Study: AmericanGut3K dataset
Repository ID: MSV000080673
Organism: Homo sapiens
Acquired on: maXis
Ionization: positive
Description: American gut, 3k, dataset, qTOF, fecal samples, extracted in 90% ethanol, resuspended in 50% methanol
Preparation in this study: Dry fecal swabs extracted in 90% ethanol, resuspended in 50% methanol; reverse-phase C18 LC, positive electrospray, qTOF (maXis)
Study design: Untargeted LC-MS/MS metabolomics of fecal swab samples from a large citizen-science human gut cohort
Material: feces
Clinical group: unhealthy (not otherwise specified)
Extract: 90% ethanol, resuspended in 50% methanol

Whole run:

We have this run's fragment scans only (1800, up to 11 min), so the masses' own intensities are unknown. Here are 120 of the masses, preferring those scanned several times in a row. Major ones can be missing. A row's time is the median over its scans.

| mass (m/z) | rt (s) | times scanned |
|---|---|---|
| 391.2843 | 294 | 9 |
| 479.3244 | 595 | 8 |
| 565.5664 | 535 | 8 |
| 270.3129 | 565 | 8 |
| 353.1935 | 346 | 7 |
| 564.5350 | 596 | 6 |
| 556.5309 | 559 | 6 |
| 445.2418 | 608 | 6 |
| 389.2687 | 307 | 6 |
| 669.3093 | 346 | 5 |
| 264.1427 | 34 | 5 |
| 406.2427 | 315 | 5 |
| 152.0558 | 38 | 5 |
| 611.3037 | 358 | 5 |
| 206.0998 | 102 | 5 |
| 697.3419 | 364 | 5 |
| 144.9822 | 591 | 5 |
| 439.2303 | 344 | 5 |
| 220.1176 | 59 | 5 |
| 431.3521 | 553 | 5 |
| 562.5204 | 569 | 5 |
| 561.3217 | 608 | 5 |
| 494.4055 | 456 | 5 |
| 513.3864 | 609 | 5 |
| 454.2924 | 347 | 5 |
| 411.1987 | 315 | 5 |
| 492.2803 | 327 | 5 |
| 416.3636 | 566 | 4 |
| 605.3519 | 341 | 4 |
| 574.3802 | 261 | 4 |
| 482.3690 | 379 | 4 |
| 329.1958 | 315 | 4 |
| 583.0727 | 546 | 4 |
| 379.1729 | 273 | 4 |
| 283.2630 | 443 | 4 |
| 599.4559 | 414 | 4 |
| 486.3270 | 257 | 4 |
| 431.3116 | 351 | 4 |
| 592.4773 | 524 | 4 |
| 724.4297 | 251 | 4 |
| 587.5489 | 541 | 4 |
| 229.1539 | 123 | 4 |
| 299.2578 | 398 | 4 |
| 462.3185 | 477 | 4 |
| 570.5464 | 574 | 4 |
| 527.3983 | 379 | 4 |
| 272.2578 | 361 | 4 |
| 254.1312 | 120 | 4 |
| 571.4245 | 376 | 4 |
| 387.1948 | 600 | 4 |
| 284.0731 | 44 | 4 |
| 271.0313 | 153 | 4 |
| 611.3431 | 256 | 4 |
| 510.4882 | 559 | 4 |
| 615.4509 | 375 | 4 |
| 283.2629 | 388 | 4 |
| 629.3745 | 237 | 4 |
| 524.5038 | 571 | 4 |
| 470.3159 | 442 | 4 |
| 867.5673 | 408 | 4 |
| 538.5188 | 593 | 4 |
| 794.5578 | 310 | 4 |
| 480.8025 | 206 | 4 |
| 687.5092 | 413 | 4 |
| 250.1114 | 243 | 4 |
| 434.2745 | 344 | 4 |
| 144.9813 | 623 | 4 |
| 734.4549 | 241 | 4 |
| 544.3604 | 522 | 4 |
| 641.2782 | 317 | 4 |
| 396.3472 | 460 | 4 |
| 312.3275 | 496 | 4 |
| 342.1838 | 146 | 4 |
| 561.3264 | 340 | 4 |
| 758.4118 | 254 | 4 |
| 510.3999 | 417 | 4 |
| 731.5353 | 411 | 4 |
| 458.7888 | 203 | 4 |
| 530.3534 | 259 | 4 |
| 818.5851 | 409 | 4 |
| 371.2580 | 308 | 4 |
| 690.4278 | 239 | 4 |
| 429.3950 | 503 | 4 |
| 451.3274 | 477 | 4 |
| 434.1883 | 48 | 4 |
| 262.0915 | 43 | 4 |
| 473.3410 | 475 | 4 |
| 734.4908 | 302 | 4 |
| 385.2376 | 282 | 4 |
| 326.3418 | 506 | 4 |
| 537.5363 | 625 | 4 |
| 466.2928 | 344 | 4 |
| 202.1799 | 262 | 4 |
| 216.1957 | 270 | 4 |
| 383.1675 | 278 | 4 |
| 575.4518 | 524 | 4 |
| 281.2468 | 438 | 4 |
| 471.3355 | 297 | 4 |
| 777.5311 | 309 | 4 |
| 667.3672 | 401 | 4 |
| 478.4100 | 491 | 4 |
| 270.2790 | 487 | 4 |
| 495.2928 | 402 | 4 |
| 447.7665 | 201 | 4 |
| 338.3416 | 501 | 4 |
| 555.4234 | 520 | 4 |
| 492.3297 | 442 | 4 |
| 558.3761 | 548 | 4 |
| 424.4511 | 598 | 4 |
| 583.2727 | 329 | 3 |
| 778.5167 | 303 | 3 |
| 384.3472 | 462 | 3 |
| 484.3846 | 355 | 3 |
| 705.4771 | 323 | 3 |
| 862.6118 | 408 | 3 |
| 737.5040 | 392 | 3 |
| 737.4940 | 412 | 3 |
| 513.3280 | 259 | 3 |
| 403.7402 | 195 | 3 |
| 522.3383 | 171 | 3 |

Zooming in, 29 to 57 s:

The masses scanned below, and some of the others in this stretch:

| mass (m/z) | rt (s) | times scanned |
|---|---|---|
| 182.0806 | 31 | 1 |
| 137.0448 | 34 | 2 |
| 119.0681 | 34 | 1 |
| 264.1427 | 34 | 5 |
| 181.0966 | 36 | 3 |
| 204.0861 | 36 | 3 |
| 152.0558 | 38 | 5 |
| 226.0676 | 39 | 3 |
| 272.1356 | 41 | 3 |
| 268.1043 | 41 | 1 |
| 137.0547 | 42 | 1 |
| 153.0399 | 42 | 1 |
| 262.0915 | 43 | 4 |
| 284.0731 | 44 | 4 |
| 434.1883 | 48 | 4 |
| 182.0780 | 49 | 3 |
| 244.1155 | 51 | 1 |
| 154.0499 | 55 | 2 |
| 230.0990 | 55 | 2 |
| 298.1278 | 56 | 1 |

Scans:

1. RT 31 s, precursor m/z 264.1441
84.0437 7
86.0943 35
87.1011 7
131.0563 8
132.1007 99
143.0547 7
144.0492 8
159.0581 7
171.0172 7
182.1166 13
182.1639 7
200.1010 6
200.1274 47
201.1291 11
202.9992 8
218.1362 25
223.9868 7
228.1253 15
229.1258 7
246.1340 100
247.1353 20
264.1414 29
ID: C11H22NO6+; most likely C11H21NO6 as [M+H]+. No structure assigned. Likely class: Carboxylic acids and derivatives. A better scan would help confirm this.
Candidates for C11H21NO6 [M+H]+, with the chance of each:
CC(C)CC(NCC(=O)C(O)C(O)CO)C(=O)O 17%
CC(C)CC(NCC1(O)OCC(O)C1O)C(=O)O (in silico) 5%
not listed 78%

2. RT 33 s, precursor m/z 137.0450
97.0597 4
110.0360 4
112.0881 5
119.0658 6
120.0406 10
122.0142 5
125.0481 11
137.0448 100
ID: Ion formula probably C4H9O5+. A better scan would help confirm this.

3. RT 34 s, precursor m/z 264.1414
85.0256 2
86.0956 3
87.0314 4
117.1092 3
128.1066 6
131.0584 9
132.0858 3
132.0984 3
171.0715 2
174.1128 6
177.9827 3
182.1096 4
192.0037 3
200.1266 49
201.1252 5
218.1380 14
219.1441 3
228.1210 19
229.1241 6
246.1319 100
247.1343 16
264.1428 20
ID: Mass differences fit 2 H2O to 228.1210.

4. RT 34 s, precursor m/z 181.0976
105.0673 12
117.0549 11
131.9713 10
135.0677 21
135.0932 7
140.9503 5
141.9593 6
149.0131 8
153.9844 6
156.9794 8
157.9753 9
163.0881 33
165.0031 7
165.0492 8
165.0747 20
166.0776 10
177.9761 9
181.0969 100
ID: Ion formula probably C9H13N2O2+. A better scan would help confirm this.

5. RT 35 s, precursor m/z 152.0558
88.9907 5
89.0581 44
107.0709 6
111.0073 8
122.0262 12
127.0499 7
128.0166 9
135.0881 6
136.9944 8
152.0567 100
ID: Ion formula C5H6N5O+; adduct and structure open. A better scan would help confirm this.

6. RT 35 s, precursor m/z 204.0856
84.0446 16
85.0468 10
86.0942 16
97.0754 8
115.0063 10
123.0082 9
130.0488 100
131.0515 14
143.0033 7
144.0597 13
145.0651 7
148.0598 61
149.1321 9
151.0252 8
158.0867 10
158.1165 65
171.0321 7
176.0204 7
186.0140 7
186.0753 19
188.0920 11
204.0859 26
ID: C8H14NO5+; most likely C8H13NO5 as [M+H]+. No structure assigned. A better scan would help confirm this.
Candidates for C8H13NO5 [M+H]+, with the chance of each:
2-(propanoylamino)pentanedioic acid, CCC(=O)NC(CCC(=O)O)C(=O)O 13%
not listed 87%

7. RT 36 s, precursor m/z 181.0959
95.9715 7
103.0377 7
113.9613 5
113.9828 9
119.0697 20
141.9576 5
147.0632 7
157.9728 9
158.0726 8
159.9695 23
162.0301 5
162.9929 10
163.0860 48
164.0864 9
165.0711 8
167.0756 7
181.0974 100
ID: Ion formula C9H13N2O2+; adduct and structure open. A better scan would help confirm this.

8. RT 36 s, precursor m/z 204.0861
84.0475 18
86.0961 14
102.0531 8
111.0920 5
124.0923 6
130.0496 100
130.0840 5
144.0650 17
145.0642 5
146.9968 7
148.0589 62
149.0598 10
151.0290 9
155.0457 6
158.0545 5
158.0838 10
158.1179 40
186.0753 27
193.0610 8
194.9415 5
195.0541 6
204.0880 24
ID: C8H14NO5+; most likely C8H13NO5 as [M+H]+. No structure assigned. A better scan would help confirm this.
Candidates for C8H13NO5 [M+H]+, with the chance of each:
2-(propanoylamino)pentanedioic acid, CCC(=O)NC(CCC(=O)O)C(=O)O 13%
not listed 87%

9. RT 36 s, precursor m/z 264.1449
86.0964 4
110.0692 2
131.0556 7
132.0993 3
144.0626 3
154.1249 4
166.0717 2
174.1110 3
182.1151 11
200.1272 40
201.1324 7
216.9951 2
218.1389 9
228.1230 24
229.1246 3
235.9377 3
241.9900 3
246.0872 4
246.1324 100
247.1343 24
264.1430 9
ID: C11H22NO6+; most likely C11H21NO6 as [M+H]+. No structure assigned. A better scan would help confirm this.
Candidates for C11H21NO6 [M+H]+, with the chance of each:
CC(C)CC(NCC(=O)C(O)C(O)CO)C(=O)O 17%
CC(C)CC(NCC1(O)OCC(O)C1O)C(=O)O (in silico) 5%
not listed 78%

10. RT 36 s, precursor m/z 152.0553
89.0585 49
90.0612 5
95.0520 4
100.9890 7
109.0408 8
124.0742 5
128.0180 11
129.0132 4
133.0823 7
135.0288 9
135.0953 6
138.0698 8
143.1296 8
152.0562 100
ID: Ion formula C4H10NO5+; adduct and structure open. A better scan would help confirm this.

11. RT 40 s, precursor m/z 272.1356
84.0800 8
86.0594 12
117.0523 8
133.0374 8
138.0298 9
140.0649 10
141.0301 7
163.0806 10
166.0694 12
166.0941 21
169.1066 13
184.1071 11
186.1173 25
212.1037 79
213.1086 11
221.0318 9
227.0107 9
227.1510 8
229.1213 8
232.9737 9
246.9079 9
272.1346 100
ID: Low-mass fragments fit 86.0594 C4H8NO+, 84.0800 C5H10N+.

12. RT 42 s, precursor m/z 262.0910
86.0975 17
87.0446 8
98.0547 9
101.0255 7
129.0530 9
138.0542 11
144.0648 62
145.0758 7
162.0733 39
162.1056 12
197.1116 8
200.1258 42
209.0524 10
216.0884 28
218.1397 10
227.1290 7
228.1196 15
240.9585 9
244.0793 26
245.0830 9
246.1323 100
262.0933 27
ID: Ion formula C10H16NO7+; adduct and structure open. A better scan would help confirm this.

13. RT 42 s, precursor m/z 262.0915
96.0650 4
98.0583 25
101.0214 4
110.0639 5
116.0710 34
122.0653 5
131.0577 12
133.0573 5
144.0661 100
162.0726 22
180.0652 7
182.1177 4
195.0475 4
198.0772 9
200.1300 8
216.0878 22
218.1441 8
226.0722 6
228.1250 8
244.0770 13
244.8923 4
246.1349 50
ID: Assigned product ions: 180.0652 C9H10NO3+, 144.0661 C6H10NO3+, 116.0710 C5H10NO2+. Ion formula probably C10H16NO7+. Likely class: Carboxylic acids and derivatives.
Candidates for C10H15NO7 [M+H]+, with the chance of each:
2-(3-carboxypropanoylamino)hexanedioic acid, O=C(O)CCCC(NC(=O)CCC(=O)O)C(=O)O 43%
not listed 57%

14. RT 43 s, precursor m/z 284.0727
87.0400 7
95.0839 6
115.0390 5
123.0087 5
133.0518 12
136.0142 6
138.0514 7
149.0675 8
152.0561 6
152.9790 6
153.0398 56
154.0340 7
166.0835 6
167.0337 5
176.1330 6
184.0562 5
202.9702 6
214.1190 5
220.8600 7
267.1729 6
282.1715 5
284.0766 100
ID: Tentative formulas, best first: C10H15NNaO7+, score 0.09. Low-mass fragments fit 115.0390 C5H7O3+.

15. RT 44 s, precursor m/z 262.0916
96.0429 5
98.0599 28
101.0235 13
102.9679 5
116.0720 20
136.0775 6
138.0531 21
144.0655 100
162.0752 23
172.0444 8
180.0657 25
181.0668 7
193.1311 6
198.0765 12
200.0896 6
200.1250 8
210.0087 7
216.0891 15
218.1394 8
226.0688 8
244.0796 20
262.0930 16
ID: Likely 2-(3-carboxypropanoylamino)hexanedioic acid, O=C(O)CCCC(NC(=O)CCC(=O)O)C(=O)O (C10H15NO7, [M+H]+).
Candidates for C10H15NO7 [M+H]+, with the chance of each:
2-(3-carboxypropanoylamino)hexanedioic acid, O=C(O)CCCC(NC(=O)CCC(=O)O)C(=O)O 71%
not listed 29%

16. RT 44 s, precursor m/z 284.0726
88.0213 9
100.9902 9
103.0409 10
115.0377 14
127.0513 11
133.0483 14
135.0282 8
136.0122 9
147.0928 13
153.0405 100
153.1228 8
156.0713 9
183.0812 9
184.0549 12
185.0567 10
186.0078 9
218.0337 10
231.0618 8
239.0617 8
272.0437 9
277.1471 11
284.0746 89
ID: Appears at about the same time as scan 15, and the two masses fit one molecule, C10H15NO7, as [M+H]+ there and [M+Na]+ here. So this ion is probably C10H15NNaO7+.

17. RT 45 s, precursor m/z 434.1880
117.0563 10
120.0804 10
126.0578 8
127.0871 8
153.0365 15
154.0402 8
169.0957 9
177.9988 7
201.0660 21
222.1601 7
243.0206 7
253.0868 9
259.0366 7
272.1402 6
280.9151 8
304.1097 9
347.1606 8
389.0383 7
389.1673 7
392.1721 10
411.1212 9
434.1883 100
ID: Likely Brexpiprazole, O=c1ccc2ccc(OCCCCN3CCN(c4cccc5sccc45)CC3)cc2[nH]1 (C25H27N3O2S, [M+H]+). A better scan would help confirm this.
Candidates for C25H27N3O2S [M+H]+, with the chance of each:
Brexpiprazole, O=c1ccc2ccc(OCCCCN3CCN(c4cccc5sccc45)CC3)cc2[nH]1 85%
not listed 15%

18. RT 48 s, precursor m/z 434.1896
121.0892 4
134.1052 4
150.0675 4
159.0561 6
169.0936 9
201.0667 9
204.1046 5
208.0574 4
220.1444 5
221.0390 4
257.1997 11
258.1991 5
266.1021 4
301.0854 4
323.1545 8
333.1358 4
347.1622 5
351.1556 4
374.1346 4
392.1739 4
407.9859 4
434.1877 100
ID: [M+Na]+ of C23H29N3O2S; a weak lead is Acetophenazine, CC(=O)c1ccc2c(c1)N(CCCN1CCN(CCO)CC1)c1ccccc1S2 or something close to it. A better scan would help confirm this.
Candidates for C23H29N3O2S [M+Na]+, with the chance of each:
Acetophenazine, CC(=O)c1ccc2c(c1)N(CCCN1CCN(CCO)CC1)c1ccccc1S2 31%
not listed 69%

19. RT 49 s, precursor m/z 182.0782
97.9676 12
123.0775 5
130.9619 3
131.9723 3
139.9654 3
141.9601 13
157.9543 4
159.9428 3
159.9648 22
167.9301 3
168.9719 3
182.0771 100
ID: Reads as inorganic or metal-containing ion.

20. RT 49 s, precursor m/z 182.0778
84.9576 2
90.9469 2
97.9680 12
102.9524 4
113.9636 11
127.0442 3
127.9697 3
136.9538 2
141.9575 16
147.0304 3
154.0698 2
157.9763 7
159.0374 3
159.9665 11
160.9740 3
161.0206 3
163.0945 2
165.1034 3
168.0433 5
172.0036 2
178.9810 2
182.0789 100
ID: Reads as inorganic or metal-containing ion. A better scan would help confirm this.

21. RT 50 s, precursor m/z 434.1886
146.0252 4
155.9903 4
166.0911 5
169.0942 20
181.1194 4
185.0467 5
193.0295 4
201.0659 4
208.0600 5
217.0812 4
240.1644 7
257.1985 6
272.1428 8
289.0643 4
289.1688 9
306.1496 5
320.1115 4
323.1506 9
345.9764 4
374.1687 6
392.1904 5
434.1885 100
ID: Tentatively Acetophenazine, CC(=O)c1ccc2c(c1)N(CCCN1CCN(CCO)CC1)c1ccccc1S2 (C23H29N3O2S, [M+Na]+). A better scan would help confirm this.
Candidates for C23H29N3O2S [M+Na]+, with the chance of each:
Acetophenazine, CC(=O)c1ccc2c(c1)N(CCCN1CCN(CCO)CC1)c1ccccc1S2 51%
not listed 49%

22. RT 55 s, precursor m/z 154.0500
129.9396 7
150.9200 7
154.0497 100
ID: Ion formula probably C7H8NO3+. A better scan would help confirm this.

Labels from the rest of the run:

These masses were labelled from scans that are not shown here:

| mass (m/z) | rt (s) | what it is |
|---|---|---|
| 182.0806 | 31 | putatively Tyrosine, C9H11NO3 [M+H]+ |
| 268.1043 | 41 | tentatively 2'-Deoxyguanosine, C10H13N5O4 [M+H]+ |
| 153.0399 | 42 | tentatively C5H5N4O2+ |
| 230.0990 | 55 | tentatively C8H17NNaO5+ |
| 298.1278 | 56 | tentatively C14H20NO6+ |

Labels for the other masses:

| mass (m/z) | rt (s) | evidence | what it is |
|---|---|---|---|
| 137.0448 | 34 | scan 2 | tentatively C4H9O5+ |
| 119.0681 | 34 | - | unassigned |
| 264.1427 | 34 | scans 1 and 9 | probably C11H21NO6 [M+H]+ |
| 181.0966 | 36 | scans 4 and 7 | tentatively C9H13N2O2+ |
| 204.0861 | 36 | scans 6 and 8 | probably C8H13NO5 [M+H]+ |
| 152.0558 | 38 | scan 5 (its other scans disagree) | probably C5H6N5O+ |
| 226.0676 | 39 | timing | probably [M+Na]+ of the molecule that gives 204.0861 (C8H13NO5) |
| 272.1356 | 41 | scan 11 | unassigned |
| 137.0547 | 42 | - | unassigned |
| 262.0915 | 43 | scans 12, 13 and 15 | likely 2-(3-carboxypropanoylamino)hexanedioic acid, C10H15NO7 [M+H]+ |
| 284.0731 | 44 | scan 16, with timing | probably [M+Na]+ of the molecule that gives 262.0915 (likely 2-(3-carboxypropanoylamino)hexanedioic acid) |
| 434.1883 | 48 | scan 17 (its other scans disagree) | likely Brexpiprazole, C25H27N3O2S [M+H]+ |
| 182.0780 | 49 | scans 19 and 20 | probably an inorganic or metal-containing ion |
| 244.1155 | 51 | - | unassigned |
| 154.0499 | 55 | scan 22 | tentatively C7H8NO3+ |

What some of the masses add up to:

- At 36 s, 2 masses probably come from one molecule, C8H13NO5: 204.0861 [M+H]+ and 226.0676 [M+Na]+.
- At 43 s, 2 masses probably come from one molecule, likely 2-(3-carboxypropanoylamino)hexanedioic acid (C10H15NO7): 262.0915 [M+H]+ and 284.0731 [M+Na]+.